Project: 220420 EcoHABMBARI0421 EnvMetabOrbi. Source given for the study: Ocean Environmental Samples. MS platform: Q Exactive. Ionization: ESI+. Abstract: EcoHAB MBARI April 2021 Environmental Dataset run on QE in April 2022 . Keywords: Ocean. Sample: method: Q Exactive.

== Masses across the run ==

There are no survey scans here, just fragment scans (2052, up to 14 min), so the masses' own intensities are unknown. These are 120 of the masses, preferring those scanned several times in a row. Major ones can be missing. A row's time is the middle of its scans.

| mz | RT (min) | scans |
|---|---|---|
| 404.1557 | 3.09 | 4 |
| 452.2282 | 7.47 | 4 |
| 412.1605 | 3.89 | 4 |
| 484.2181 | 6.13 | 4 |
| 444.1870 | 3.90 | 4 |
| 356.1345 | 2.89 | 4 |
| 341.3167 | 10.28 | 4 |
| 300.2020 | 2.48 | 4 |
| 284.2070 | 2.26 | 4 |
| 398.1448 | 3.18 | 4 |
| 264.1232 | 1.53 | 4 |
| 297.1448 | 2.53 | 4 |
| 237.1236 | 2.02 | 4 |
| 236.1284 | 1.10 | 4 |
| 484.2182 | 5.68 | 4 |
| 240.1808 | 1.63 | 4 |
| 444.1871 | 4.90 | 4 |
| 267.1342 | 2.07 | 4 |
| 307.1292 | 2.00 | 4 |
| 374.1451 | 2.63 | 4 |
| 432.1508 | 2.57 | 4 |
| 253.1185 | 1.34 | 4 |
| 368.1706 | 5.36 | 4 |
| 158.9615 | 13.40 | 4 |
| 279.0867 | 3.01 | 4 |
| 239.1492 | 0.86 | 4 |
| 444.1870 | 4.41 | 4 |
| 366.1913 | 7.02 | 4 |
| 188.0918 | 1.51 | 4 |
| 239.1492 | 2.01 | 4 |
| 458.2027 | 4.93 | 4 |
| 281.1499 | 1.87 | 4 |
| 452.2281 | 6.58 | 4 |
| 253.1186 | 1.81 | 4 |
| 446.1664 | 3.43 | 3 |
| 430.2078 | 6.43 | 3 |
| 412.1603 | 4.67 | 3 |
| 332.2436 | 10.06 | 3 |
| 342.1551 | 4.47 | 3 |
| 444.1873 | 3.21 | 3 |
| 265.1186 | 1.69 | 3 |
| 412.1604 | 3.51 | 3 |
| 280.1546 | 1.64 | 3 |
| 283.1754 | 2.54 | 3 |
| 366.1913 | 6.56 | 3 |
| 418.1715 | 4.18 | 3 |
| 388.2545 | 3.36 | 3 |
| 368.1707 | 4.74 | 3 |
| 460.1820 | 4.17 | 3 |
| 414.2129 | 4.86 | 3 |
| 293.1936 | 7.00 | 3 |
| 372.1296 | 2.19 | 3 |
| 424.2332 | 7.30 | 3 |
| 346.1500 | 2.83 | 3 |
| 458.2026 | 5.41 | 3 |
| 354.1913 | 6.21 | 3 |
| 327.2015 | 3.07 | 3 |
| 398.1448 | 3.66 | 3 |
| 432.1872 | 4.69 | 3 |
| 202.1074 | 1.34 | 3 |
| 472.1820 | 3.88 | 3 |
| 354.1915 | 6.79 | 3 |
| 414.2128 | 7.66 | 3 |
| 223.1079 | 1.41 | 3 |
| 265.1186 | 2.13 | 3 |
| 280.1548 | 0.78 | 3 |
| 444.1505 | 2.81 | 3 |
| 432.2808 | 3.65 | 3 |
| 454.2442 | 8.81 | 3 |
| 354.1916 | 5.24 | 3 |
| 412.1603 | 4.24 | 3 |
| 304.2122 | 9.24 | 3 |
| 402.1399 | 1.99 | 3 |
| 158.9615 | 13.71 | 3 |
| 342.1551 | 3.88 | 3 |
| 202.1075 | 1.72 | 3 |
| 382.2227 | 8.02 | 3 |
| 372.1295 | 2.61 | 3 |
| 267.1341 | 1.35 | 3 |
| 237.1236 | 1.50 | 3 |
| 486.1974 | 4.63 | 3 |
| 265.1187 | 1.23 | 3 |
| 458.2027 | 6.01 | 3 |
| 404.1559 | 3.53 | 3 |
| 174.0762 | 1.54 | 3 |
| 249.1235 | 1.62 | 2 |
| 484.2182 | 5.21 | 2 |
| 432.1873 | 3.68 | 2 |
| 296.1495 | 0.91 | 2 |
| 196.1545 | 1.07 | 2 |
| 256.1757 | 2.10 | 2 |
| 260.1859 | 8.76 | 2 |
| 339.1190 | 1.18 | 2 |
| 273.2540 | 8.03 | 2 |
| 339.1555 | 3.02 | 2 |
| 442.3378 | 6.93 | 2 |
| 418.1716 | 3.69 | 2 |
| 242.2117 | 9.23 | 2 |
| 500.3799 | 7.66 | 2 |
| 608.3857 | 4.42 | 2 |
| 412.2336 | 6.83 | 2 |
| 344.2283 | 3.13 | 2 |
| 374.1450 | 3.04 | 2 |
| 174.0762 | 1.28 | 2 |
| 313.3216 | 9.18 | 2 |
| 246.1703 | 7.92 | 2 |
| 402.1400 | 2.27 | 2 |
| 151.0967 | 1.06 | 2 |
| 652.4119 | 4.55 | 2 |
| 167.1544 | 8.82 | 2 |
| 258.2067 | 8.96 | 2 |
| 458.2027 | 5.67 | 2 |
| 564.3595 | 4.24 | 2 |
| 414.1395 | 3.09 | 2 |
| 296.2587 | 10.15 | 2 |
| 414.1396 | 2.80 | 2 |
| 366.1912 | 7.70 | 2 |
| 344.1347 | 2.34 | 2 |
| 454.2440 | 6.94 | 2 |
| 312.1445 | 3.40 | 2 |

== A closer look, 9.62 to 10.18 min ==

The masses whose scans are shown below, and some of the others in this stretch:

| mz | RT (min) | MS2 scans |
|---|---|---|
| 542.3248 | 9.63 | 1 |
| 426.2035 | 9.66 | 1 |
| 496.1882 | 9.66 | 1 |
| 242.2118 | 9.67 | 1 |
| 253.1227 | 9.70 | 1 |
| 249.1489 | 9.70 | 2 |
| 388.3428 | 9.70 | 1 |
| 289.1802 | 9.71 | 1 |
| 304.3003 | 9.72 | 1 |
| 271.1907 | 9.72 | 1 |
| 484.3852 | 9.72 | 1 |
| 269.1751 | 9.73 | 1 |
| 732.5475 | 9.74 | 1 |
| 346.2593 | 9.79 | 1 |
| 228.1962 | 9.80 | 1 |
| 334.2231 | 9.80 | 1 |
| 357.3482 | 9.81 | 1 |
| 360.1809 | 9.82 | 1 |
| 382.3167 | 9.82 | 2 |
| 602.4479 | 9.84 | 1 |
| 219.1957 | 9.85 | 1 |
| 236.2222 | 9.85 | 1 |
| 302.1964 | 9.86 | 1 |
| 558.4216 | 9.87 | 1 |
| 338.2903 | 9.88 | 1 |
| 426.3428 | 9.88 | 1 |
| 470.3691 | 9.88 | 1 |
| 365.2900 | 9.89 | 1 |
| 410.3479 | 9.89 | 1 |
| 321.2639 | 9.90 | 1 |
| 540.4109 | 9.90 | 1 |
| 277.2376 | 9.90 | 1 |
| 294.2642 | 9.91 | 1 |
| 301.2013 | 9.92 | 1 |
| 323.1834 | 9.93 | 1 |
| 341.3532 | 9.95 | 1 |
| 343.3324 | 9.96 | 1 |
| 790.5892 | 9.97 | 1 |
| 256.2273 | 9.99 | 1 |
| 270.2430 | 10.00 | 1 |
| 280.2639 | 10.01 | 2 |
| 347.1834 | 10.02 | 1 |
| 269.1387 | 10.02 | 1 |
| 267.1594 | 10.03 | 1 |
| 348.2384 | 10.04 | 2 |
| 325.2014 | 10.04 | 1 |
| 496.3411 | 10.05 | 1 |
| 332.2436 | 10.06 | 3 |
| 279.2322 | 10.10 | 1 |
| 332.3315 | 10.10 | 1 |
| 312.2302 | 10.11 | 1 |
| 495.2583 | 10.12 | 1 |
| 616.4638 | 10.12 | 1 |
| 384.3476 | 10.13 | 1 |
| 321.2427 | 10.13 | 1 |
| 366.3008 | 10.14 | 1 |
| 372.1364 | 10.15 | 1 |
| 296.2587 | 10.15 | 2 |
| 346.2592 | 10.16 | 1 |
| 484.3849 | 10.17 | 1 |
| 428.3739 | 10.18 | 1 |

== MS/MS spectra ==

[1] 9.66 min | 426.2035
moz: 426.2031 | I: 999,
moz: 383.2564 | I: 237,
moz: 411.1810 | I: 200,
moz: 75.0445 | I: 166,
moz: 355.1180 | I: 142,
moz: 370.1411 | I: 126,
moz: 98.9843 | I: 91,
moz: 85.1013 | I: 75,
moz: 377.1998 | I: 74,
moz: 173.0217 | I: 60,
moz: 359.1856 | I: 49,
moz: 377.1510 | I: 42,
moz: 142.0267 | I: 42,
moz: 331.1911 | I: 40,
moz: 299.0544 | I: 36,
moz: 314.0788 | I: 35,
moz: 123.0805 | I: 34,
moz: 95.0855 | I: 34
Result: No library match. No confident formula. Losses from the precursor: C4H8 to 370.1411. Low-mass fragments fit 123.0805 C8H11O+, 95.0855 C7H11+, 85.1013 C6H13+, 75.0445 C3H7O2+.

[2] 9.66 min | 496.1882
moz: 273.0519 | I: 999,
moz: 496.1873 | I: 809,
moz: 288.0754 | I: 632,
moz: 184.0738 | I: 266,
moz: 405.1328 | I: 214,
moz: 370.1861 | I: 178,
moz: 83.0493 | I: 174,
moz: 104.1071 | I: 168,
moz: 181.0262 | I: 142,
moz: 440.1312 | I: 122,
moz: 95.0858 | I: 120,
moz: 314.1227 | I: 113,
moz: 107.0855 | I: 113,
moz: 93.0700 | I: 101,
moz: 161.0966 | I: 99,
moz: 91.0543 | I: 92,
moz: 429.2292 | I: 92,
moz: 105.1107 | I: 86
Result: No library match. No confident formula. Low-mass fragments fit 107.0855 C8H11+, 104.1071 C5H14NO+, 95.0858 C7H11+, 93.0700 C7H9+, 91.0543 C7H7+, 83.0493 C5H7O+. Possible markers: 104.1071 (choline).

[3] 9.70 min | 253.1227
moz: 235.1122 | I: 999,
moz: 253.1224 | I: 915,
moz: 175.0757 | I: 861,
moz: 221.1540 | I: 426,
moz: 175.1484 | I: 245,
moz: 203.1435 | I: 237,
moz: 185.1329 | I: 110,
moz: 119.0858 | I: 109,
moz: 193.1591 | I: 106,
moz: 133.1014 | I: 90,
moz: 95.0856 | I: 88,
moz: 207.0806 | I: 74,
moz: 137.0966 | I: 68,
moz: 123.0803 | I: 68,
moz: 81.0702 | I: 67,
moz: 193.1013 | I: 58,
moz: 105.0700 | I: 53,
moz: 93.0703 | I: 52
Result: Likely formula C17H16O2 ([M+H]+, ion C17H17O2+).
Peak assignments:
253.1224 C17H17O2+ precursor
235.1122 C17H15O+
207.0806 C15H11O+
193.1013 C15H13+
175.0757 C11H11O2+
137.0966 C9H13O+
133.1014 C10H13+
123.0803 C8H11O+
119.0858 C9H11+
105.0700 C8H9+
95.0856 C7H11+
93.0703 C7H9+
81.0702 C6H9+

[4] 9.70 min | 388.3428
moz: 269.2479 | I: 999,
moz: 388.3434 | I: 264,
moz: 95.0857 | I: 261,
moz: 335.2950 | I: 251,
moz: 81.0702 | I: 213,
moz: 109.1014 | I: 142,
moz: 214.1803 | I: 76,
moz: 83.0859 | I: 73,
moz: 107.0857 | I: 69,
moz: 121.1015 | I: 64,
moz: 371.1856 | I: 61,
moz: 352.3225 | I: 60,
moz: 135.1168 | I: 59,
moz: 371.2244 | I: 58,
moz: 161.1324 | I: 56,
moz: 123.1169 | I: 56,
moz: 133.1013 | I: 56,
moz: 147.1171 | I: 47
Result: Best ion formula, uncertain: C22H46NO4+.
Peak assignments:
388.3434 C22H46NO4+ precursor
352.3225 C22H42NO2+
335.2950 C22H39O2+
269.2479 C17H33O2+
214.1803 C12H24NO2+
161.1324 C12H17+
147.1171 C11H15+
135.1168 C10H15+
133.1013 C10H13+
123.1169 C9H15+
121.1015 C9H13+
109.1014 C8H13+
107.0857 C8H11+
95.0857 C7H11+
83.0859 C6H11+
81.0702 C6H9+

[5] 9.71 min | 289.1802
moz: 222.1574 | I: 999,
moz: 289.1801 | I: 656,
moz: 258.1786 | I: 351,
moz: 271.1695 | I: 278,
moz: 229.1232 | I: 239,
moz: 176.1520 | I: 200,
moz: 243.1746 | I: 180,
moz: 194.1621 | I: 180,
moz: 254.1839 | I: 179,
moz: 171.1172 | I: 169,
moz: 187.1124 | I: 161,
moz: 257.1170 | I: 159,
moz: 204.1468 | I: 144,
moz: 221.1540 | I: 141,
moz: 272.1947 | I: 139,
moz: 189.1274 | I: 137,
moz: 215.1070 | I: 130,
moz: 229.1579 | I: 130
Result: Best ion formula, uncertain: C18H25O3+.

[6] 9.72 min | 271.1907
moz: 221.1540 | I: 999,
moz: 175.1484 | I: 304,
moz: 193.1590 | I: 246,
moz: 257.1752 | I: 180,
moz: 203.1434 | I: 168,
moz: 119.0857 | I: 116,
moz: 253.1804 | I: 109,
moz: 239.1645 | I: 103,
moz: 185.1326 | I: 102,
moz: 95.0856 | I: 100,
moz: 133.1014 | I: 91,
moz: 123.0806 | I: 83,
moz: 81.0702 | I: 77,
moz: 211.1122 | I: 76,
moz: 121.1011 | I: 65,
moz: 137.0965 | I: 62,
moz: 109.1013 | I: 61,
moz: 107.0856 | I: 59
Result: A weak lead: FA 14:2;O2 methyl ester, C15H26O4, [M+H]+.
Peak assignments:
257.1752 C14H25O4+
253.1804 C15H25O3+
239.1645 C14H23O3+
221.1540 C14H21O2+
203.1434 C14H19O+
193.1590 C13H21O+
185.1326 C14H17+
175.1484 C13H19+
137.0965 C9H13O+
133.1014 C10H13+
123.0806 C8H11O+
121.1011 C9H13+
119.0857 C9H11+
109.1013 C8H13+
107.0856 C8H11+
95.0856 C7H11+
81.0702 C6H9+

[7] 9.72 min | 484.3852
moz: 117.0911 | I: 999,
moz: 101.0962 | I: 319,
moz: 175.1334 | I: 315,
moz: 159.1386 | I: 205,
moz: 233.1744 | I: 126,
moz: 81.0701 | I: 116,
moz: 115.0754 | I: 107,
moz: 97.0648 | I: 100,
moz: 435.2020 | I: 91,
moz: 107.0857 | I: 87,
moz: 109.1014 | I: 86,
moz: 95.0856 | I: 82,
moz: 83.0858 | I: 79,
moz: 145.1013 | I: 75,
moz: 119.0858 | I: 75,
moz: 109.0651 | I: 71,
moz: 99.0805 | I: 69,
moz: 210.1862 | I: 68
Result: Likely formula C24H50O8 ([M+NH4]+, ion C24H54NO8+). A better scan would help confirm this.
Peak assignments:
233.1744 C12H25O4+
210.1862 C13H24NO+
175.1334 C9H19O3+
159.1386 C9H19O2+
145.1013 C11H13+
119.0858 C9H11+
117.0911 C6H13O2+
115.0754 C6H11O2+
109.1014 C8H13+
109.0651 C7H9O+
107.0857 C8H11+
101.0962 C6H13O+
99.0805 C6H11O+
97.0648 C6H9O+
95.0856 C7H11+
83.0858 C6H11+
81.0701 C6H9+
Candidates for C24H50O8 [M+NH4]+, with the chance of each:
CCCOC(C)COC(C)COC(C)COC(C)COC(C)COC(C)COC(C)CO: 0.18
CC(O)COC(C)COC(C)COC(C)COC(C)COC(C)COC(C)COC(C)C (in silico): 0.13
none of these: 0.69

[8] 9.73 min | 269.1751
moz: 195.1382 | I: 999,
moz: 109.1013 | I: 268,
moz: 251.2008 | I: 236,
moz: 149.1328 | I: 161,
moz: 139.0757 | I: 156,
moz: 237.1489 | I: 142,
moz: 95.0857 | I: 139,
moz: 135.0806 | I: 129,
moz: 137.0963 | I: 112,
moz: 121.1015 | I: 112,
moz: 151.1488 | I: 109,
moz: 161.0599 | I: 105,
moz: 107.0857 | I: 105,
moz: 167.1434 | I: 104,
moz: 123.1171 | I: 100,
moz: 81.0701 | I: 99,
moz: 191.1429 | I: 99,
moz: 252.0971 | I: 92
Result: Likely formula C15H24O4 ([M+H]+, ion C15H25O4+).
Peak assignments:
237.1489 C14H21O3+
195.1382 C12H19O2+
191.1429 C13H19O+
167.1434 C11H19O+
151.1488 C11H19+
149.1328 C11H17+
139.0757 C8H11O2+
137.0963 C9H13O+
135.0806 C9H11O+
123.1171 C9H15+
121.1015 C9H13+
109.1013 C8H13+
107.0857 C8H11+
95.0857 C7H11+
81.0701 C6H9+

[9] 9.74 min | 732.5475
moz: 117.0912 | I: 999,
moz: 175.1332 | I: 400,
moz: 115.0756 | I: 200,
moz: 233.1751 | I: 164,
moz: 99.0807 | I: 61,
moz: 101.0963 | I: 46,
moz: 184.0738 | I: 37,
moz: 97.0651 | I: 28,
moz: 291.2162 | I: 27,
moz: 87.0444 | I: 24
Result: [M+NH4]+ of C36H74O13, probably PPG (12), CC(O)COC(C)COC(C)COC(C)COC(C)COC(C)COC(C)COC(C)COC(C)COC(C)COC(C)COC(C)CO.
Peak assignments:
233.1751 C12H25O4+
175.1332 C9H19O3+
117.0912 C6H13O2+
115.0756 C6H11O2+
101.0963 C6H13O+
99.0807 C6H11O+
Candidates for C36H74O13 [M+NH4]+, with the chance of each:
PPG (12), CC(O)COC(C)COC(C)COC(C)COC(C)COC(C)COC(C)COC(C)COC(C)COC(C)COC(C)COC(C)CO: 0.89
none of these: 0.11

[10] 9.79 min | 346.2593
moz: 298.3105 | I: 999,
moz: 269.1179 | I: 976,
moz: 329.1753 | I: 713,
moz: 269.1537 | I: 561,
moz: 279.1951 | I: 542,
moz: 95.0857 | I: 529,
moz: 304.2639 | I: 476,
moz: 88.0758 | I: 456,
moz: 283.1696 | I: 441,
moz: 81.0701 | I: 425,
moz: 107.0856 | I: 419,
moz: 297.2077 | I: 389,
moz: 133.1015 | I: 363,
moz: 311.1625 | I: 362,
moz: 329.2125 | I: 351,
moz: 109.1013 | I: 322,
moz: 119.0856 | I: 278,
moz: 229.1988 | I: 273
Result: Best ion formula, uncertain: C18H36NO5+. A better scan would help confirm this.
Peak assignments:
279.1951 C17H27O3+
133.1015 C10H13+
119.0856 C9H11+
109.1013 C8H13+
107.0856 C8H11+
95.0857 C7H11+
81.0701 C6H9+

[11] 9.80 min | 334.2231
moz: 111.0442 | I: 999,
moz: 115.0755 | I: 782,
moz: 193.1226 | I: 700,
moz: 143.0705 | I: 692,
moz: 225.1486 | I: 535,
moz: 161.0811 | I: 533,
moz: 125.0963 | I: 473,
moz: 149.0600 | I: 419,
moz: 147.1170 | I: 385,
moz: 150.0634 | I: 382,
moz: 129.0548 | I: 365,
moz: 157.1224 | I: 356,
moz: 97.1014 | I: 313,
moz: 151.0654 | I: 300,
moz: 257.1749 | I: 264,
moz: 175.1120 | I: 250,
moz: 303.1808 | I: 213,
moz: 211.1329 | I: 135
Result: Likely formula C16H28O6 ([M+NH4]+, ion C16H32NO6+).
Peak assignments:
303.1808 C15H27O6+
257.1749 C14H25O4+
225.1486 C13H21O3+
175.1120 C12H15O+
161.0811 C7H13O4+
157.1224 C9H17O2+
149.0600 C9H9O2+
147.1170 C11H15+
143.0705 C7H11O3+
129.0548 C6H9O3+
125.0963 C8H13O+
115.0755 C6H11O2+
111.0442 C6H7O2+
97.1014 C7H13+

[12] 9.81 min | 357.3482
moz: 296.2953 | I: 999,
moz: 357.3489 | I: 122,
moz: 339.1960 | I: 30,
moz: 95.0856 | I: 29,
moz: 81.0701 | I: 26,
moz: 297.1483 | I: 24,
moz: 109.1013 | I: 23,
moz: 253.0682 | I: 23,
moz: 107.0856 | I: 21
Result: Likely formula C21H44N2O2 ([M+H]+, ion C21H45N2O2+).
Peak assignments:
357.3489 C21H45N2O2+ precursor
296.2953 C19H38NO+
Candidates for C21H44N2O2 [M+H]+, with the chance of each:
3-(hexadecanoylamino)-N,N-dimethylpropan-1-amine oxide, CCCCCCCCCCCCCCCC(=O)NCCC[N+](C)(C)[O-]: 0.43
N-[3-(2-hydroxyethylamino)propyl]hexadecanamide, CCCCCCCCCCCCCCCC(=O)NCCCNCCO: 0.03
none of these: 0.54

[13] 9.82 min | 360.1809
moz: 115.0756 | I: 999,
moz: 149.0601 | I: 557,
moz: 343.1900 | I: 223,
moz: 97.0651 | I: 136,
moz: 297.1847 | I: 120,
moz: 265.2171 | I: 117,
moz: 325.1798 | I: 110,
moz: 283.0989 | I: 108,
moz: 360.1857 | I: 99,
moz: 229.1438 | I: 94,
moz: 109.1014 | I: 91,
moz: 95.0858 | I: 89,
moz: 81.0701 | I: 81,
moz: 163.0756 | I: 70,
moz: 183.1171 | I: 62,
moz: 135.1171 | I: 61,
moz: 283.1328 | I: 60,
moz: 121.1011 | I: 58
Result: Best ion formula, uncertain: C20H26NO5+.
Peak assignments:
283.1328 C18H19O3+
229.1438 C12H21O4+
183.1171 C14H15+
163.0756 C10H11O2+
149.0601 C9H9O2+
135.1171 C10H15+
121.1011 C9H13+
115.0756 C6H11O2+
109.1014 C8H13+
97.0651 C6H9O+
95.0858 C7H11+
81.0701 C6H9+

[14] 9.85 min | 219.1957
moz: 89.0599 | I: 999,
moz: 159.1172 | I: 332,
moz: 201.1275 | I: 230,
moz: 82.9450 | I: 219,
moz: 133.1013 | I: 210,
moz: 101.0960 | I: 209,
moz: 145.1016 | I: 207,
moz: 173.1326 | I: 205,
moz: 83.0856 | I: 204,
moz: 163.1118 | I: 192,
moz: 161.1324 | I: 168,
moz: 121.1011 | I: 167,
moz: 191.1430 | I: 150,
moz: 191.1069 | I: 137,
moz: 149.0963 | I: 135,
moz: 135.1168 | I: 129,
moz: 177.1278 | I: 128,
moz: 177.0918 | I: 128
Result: The ion is C12H27O3+. Another ion of the same compound would help confirm this.

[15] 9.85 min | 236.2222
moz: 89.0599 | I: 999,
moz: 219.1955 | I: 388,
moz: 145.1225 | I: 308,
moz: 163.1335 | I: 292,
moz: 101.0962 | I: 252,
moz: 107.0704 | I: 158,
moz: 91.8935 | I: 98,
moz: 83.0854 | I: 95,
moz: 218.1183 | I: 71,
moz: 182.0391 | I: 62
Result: [M+NH4]+ of C12H26O3, probably 1-[2-(2-butoxyethoxy)ethoxy]butane, CCCCOCCOCCOCCCC. Class: Organooxygen compounds.
Peak assignments:
219.1955 C12H27O3+
163.1335 C8H19O3+ (piece *OCCOCCOCCCC)
107.0704 C4H11O3+
101.0962 C6H13O+ (piece *CCOCCCC)
83.0854 C6H11+
Candidates for C12H26O3 [M+NH4]+, with the chance of each:
1-[2-(2-butoxyethoxy)ethoxy]butane, CCCCOCCOCCOCCCC: 0.80
none of these: 0.20

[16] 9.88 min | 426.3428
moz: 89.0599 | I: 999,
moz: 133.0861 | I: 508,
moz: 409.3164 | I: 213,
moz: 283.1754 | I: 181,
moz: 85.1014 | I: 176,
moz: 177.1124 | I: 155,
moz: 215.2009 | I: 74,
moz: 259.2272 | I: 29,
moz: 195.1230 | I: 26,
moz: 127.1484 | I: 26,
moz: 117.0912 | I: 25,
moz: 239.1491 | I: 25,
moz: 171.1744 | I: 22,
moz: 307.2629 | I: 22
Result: [M+NH4]+ of C21H44O7; best candidate, uncertain: CCCCCCCCCOCCOCCOCCOCCOCCOCCO.
Peak assignments:
409.3164 C21H45O7+
283.1754 C12H27O7+
215.2009 C13H27O2+
177.1124 C8H17O4+
133.0861 C6H13O3+
89.0599 C4H9O2+
85.1014 C6H13+
Candidates for C21H44O7 [M+NH4]+, with the chance of each:
CCCCCCCCCOCCOCCOCCOCCOCCOCCO: 0.66
none of these: 0.34

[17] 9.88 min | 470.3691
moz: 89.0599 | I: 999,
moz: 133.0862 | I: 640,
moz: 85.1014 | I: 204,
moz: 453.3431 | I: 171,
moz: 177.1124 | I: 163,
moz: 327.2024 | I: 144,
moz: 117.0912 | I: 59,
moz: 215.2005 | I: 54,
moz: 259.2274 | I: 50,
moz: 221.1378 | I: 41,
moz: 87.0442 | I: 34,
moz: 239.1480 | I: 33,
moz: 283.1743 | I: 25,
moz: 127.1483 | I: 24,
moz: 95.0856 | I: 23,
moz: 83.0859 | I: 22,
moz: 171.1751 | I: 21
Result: [M+NH4]+ of C23H48O8; best candidate, uncertain: CCCCCCCCCOCCOCCOCCOCCOCCOCCOCCO.
Peak assignments:
453.3431 C23H49O8+
327.2024 C14H31O8+
221.1378 C10H21O5+
215.2005 C13H27O2+
177.1124 C8H17O4+
133.0862 C6H13O3+
117.0912 C6H13O2+
89.0599 C4H9O2+
85.1014 C6H13+
Candidates for C23H48O8 [M+NH4]+, with the chance of each:
CCCCCCCCCOCCOCCOCCOCCOCCOCCOCCO: 0.62
none of these: 0.38

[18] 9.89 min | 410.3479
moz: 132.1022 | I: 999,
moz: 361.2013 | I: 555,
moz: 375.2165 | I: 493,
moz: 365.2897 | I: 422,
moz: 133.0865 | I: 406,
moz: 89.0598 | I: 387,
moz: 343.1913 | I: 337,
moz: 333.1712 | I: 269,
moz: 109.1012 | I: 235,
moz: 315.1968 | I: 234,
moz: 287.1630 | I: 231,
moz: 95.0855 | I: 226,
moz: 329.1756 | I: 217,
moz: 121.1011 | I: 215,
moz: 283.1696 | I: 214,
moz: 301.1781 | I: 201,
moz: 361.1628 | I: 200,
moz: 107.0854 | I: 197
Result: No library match. No confident formula. Losses from the precursor: C2H7N to 365.2897. Low-mass fragments fit 133.0865 C6H13O3+, 132.1022 C6H14NO2+, 121.1011 C9H13+, 109.1012 C8H13+, 107.0854 C8H11+, 95.0855 C7H11+, 89.0598 C4H9O2+. Possible markers: 133.0865 (polyethylene glycol unit), 89.0598 (polyethylene glycol unit).

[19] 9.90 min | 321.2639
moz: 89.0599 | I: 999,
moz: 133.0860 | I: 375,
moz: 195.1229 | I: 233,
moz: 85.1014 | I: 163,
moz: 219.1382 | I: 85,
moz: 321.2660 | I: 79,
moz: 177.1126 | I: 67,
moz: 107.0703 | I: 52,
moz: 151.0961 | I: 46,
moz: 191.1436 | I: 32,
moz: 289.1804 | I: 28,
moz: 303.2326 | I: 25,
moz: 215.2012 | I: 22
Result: Tentatively 2-[2-[2-(2-nonoxyethoxy)ethoxy]ethoxy]ethanol, CCCCCCCCCOCCOCCOCCOCCO or a related isomer (C17H36O5, [M+H]+).
Peak assignments:
321.2660 C17H37O5+ precursor
195.1229 C8H19O5+
151.0961 C6H15O4+
107.0703 C4H11O3+
85.1014 C6H13+
Candidates for C17H36O5 [M+H]+, with the chance of each:
2-[2-[2-(2-nonoxyethoxy)ethoxy]ethoxy]ethanol, CCCCCCCCCOCCOCCOCCOCCO: 0.20
none of these: 0.80

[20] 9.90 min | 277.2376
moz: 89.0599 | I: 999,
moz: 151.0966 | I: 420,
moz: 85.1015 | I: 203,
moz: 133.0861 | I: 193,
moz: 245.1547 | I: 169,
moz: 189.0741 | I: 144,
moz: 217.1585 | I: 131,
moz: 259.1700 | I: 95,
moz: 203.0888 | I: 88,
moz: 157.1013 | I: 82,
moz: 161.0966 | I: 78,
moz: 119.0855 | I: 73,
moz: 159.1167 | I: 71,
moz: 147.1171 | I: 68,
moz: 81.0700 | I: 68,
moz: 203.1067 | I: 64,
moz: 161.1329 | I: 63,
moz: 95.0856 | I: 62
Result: Tentatively 2-[2-(2-nonoxyethoxy)ethoxy]ethanol, CCCCCCCCCOCCOCCOCCO or a related isomer (C15H32O4, [M+H]+).
Peak assignments:
161.1329 C12H17+
151.0966 C6H15O4+
147.1171 C11H15+
119.0855 C9H11+
95.0856 C7H11+
85.1015 C6H13+
81.0700 C6H9+
Candidates for C15H32O4 [M+H]+, with the chance of each:
2-[2-(2-nonoxyethoxy)ethoxy]ethanol, CCCCCCCCCOCCOCCOCCO: 0.25
none of these: 0.75

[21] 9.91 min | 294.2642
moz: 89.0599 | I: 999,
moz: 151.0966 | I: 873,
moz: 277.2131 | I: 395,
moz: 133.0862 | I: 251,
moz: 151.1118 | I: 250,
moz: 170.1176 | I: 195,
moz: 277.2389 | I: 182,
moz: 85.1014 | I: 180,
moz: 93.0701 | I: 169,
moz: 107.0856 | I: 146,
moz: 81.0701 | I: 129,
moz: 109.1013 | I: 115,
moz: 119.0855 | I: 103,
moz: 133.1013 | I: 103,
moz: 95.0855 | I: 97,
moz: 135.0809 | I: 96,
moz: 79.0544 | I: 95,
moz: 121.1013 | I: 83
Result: Comes out with scan 20, and together they fit one molecule, C15H32O4, as [M+H]+ there and [M+NH4]+ here. Tentatively 2-[2-(2-nonoxyethoxy)ethoxy]ethanol, CCCCCCCCCOCCOCCOCCO or a related isomer (C15H32O4, [M+NH4]+).
Peak assignments:
151.1118 C10H15O+
151.0966 C6H15O4+
133.1013 C10H13+
121.1013 C9H13+
119.0855 C9H11+
109.1013 C8H13+
107.0856 C8H11+
95.0855 C7H11+
93.0701 C7H9+
85.1014 C6H13+
81.0701 C6H9+
79.0544 C6H7+
Candidates for C15H32O4 [M+NH4]+, with the chance of each:
2-[2-(2-nonoxyethoxy)ethoxy]ethanol, CCCCCCCCCOCCOCCOCCO: 0.22
2-[2-(2-nonan-2-yloxyethoxy)ethoxy]ethanol, CCCCCCCC(C)OCCOCCOCCO: 0.03
none of these: 0.75

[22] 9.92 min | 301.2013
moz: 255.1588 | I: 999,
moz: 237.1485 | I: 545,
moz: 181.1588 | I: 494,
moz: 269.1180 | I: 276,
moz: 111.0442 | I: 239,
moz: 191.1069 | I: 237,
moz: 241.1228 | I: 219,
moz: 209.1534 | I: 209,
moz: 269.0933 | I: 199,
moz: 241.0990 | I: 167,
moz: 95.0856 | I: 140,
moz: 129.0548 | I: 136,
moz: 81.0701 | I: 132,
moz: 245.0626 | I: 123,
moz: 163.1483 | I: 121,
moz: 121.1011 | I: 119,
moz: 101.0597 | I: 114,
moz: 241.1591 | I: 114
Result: Likely formula C16H28O5 ([M+H]+, ion C16H29O5+).
Peak assignments:
255.1588 C14H23O4+
237.1485 C14H21O3+
209.1534 C13H21O2+
181.1588 C12H21O+
163.1483 C12H19+
129.0548 C6H9O3+
121.1011 C9H13+
111.0442 C6H7O2+
101.0597 C5H9O2+
95.0856 C7H11+
81.0701 C6H9+

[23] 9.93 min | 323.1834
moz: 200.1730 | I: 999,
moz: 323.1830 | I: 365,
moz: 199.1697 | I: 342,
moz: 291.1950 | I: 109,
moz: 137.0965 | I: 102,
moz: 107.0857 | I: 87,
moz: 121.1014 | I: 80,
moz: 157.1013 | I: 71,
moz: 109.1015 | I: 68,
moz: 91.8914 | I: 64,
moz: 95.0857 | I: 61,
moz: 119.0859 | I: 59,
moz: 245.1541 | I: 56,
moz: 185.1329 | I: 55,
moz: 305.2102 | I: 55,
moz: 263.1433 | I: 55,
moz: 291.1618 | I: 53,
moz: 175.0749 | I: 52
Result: Elutes with scan 22, and the two masses fit one molecule, C16H28O5, as [M+H]+ there and [M+Na]+ here. So this ion is probably C16H28NaO5+.

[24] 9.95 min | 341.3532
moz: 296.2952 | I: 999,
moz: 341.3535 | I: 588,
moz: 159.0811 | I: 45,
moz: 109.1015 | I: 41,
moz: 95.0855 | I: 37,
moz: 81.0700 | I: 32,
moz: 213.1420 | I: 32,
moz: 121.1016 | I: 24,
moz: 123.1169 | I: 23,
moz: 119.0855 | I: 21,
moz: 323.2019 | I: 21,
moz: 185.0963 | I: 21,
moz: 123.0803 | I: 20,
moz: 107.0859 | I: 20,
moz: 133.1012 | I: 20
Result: Tentatively N-[3-(dimethylamino)propyl]hexadecanamide, CCCCCCCCCCCCCCCC(=O)NCCCN(C)C or a related isomer (C21H44N2O, [M+H]+).
Peak assignments:
341.3535 C21H45N2O+ precursor
296.2952 C19H38NO+
109.1015 C8H13+

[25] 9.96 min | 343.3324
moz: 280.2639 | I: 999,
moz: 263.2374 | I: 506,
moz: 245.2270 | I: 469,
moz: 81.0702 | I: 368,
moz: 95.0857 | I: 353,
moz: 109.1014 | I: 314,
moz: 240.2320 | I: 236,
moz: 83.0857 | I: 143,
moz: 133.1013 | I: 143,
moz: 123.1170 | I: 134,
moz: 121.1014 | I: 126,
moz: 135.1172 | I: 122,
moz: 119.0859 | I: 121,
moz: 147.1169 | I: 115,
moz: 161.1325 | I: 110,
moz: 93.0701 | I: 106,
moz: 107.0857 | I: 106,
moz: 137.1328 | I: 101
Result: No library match. Tentative formulas, best first: C20H43N2O2+ 0.52. Top candidate: [M+H]+ of C20H42N2O2. Under C20H43N2O2+: assigned ions: 280.2639 C18H34NO+, 240.2320 C15H30NO+, 161.1325 C12H17+, 147.1169 C11H15+, 137.1328 C10H17+, 135.1172 C10H15+, 133.1013 C10H13+, 123.1170 C9H15+, 121.1014 C9H13+, 119.0859 C9H11+, 109.1014 C8H13+, 107.0857 C8H11+, 95.0857 C7H11+, 93.0701 C7H9+, 83.0857 C6H11+, 81.0702 C6H9+.

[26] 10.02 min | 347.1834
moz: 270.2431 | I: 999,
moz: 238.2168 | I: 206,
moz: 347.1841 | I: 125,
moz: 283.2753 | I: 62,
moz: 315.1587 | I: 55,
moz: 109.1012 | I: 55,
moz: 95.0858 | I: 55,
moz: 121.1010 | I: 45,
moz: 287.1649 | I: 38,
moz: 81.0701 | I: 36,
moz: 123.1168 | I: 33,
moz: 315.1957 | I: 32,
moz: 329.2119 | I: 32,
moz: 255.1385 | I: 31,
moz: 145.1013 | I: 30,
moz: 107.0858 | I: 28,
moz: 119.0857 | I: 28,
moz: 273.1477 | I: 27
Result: Best ion formula, uncertain: C18H28NaO5+. Another ion of the same compound would help confirm this. Much of the strong signal is not assigned to this ion.

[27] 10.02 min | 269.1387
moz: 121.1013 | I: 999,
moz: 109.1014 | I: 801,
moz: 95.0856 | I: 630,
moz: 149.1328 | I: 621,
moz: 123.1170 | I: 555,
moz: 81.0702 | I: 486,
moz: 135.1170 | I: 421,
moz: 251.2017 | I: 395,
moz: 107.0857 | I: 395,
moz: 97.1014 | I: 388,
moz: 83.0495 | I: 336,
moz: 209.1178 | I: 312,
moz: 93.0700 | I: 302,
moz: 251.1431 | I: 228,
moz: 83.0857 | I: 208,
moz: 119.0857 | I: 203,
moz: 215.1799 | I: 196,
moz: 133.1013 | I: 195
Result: Best ion formula, uncertain: C14H21O5+. This spectrum alone may not be enough to confirm it.
Peak assignments:
209.1178 C12H17O3+
149.1328 C11H17+
135.1170 C10H15+
133.1013 C10H13+
123.1170 C9H15+
121.1013 C9H13+
119.0857 C9H11+
109.1014 C8H13+
107.0857 C8H11+
97.1014 C7H13+
95.0856 C7H11+
93.0700 C7H9+
83.0857 C6H11+
83.0495 C5H7O+
81.0702 C6H9+

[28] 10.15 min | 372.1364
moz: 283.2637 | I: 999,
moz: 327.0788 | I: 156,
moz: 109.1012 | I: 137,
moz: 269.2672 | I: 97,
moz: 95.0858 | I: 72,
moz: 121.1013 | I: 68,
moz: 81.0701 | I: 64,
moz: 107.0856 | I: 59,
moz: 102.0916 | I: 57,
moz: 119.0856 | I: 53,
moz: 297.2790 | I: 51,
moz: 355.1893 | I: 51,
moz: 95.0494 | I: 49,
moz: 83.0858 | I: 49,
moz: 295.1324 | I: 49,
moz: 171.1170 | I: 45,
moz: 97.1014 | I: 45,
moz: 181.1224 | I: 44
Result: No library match. No confident formula. Losses from the precursor: C2H7N to 327.0788. Low-mass fragments fit 121.1013 C9H13+, 119.0856 C9H11+, 109.1012 C8H13+, 107.0856 C8H11+, 102.0916 C5H12NO+, 95.0858 C7H11+, 81.0701 C6H9+.

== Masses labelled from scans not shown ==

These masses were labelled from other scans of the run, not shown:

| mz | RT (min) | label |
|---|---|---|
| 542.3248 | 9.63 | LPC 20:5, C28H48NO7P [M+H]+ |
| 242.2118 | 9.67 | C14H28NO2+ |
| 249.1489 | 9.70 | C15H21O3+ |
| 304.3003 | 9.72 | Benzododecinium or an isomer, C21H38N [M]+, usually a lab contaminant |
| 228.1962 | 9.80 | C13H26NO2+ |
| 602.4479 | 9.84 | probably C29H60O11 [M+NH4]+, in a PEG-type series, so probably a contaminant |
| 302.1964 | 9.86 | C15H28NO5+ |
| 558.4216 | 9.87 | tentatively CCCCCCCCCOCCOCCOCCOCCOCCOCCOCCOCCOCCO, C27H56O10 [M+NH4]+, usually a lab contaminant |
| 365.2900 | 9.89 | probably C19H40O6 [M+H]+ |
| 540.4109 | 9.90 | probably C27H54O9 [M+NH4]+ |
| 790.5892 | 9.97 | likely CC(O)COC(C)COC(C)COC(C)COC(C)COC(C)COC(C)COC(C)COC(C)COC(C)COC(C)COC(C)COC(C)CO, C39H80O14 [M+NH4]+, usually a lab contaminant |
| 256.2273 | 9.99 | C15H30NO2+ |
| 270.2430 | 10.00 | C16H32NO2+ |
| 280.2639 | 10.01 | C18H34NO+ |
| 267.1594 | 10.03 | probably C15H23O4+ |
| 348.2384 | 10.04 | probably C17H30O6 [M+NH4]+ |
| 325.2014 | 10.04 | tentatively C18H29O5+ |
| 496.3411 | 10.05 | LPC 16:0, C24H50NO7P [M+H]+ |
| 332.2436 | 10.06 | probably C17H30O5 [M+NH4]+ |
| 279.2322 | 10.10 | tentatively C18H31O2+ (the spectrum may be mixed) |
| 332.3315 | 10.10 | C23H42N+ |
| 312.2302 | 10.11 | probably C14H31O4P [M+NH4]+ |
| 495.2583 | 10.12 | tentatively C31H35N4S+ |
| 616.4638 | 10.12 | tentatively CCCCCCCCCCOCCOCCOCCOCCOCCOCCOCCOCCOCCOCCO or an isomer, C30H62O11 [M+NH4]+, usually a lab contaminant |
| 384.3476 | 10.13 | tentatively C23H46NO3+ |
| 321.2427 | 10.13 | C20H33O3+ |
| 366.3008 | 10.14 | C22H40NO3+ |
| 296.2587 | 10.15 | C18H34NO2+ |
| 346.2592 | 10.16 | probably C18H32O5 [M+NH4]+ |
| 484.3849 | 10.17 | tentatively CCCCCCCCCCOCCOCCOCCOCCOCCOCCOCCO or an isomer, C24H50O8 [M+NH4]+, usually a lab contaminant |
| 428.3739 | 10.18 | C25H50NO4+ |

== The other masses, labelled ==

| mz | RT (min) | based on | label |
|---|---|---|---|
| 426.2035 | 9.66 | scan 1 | unlabelled |
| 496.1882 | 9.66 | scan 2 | unlabelled |
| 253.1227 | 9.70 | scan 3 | probably C17H16O2 [M+H]+ |
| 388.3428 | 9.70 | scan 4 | tentatively C22H46NO4+ |
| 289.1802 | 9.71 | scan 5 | tentatively C18H25O3+ |
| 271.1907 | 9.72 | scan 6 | tentatively FA 14:2;O2 methyl ester, C15H26O4 [M+H]+ |
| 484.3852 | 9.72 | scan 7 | probably C24H50O8 [M+NH4]+ |
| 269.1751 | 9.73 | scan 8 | probably C15H24O4 [M+H]+ |
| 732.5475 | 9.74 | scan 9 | likely PPG (12), C36H74O13 [M+NH4]+, usually a lab contaminant |
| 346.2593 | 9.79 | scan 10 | tentatively C18H36NO5+ |
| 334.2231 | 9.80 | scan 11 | probably C16H28O6 [M+NH4]+ |
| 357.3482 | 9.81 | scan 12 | probably C21H44N2O2 [M+H]+ |
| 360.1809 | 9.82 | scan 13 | tentatively C20H26NO5+ |
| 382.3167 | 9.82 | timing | probably [M+NH4]+ of the molecule that gives 365.2900 (C19H40O6) |
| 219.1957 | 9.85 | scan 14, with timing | probably [M+H]+ of the molecule that gives 236.2222 (likely 1-[2-(2-butoxyethoxy)ethoxy]butane), usually a lab contaminant |
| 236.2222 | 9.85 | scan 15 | likely 1-[2-(2-butoxyethoxy)ethoxy]butane, C12H26O3 [M+NH4]+, usually a lab contaminant |
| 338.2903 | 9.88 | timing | probably [M+NH4]+ of the molecule that gives 321.2639 (C17H36O5), usually a lab contaminant |
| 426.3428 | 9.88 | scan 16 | tentatively CCCCCCCCCOCCOCCOCCOCCOCCOCCO, C21H44O7 [M+NH4]+, usually a lab contaminant |
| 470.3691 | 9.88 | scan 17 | tentatively CCCCCCCCCOCCOCCOCCOCCOCCOCCOCCO, C23H48O8 [M+NH4]+, usually a lab contaminant |
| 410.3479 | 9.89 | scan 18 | unlabelled |
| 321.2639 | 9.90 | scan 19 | tentatively 2-[2-[2-(2-nonoxyethoxy)ethoxy]ethoxy]ethanol or an isomer, C17H36O5 [M+H]+, usually a lab contaminant |
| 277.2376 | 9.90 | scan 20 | tentatively 2-[2-(2-nonoxyethoxy)ethoxy]ethanol or an isomer, C15H32O4 [M+H]+, usually a lab contaminant |
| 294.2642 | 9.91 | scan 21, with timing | probably [M+NH4]+ of the molecule that gives 277.2376 (tentatively 2-[2-(2-nonoxyethoxy)ethoxy]ethanol or an isomer), usually a lab contaminant |
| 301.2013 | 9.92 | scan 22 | probably C16H28O5 [M+H]+ |
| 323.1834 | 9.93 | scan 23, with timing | probably [M+Na]+ of the molecule that gives 301.2013 (C16H28O5) |
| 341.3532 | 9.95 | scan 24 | tentatively N-[3-(dimethylamino)propyl]hexadecanamide or an isomer, C21H44N2O [M+H]+, usually a lab contaminant |
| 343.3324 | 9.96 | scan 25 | unlabelled |
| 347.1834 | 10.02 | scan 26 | tentatively C18H28NaO5+ (the spectrum may be mixed) |
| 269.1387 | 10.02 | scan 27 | tentatively C14H21O5+ |
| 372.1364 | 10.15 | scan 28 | unlabelled |

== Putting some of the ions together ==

- At 9.85 min, 2 masses probably come from one molecule, likely 1-[2-(2-butoxyethoxy)ethoxy]butane (C12H26O3), usually a lab contaminant: 236.2222 [M+NH4]+ and 219.1957 [M+H]+.
- At 9.89 min, 2 masses probably come from one molecule, C19H40O6: 365.2900 [M+H]+ and 382.3167 [M+NH4]+.
- At 9.90 min, 2 masses probably come from one molecule, tentatively 2-[2-[2-(2-nonoxyethoxy)ethoxy]ethoxy]ethanol or an isomer (C17H36O5), usually a lab contaminant: 321.2639 [M+H]+ and 338.2903 [M+NH4]+.
- At 9.90 min, 2 masses probably come from one molecule, tentatively 2-[2-(2-nonoxyethoxy)ethoxy]ethanol or an isomer (C15H32O4), usually a lab contaminant: 277.2376 [M+H]+ and 294.2642 [M+NH4]+.
- At 9.92 min, 2 masses probably come from one molecule, C16H28O5: 301.2013 [M+H]+ and 323.1834 [M+Na]+.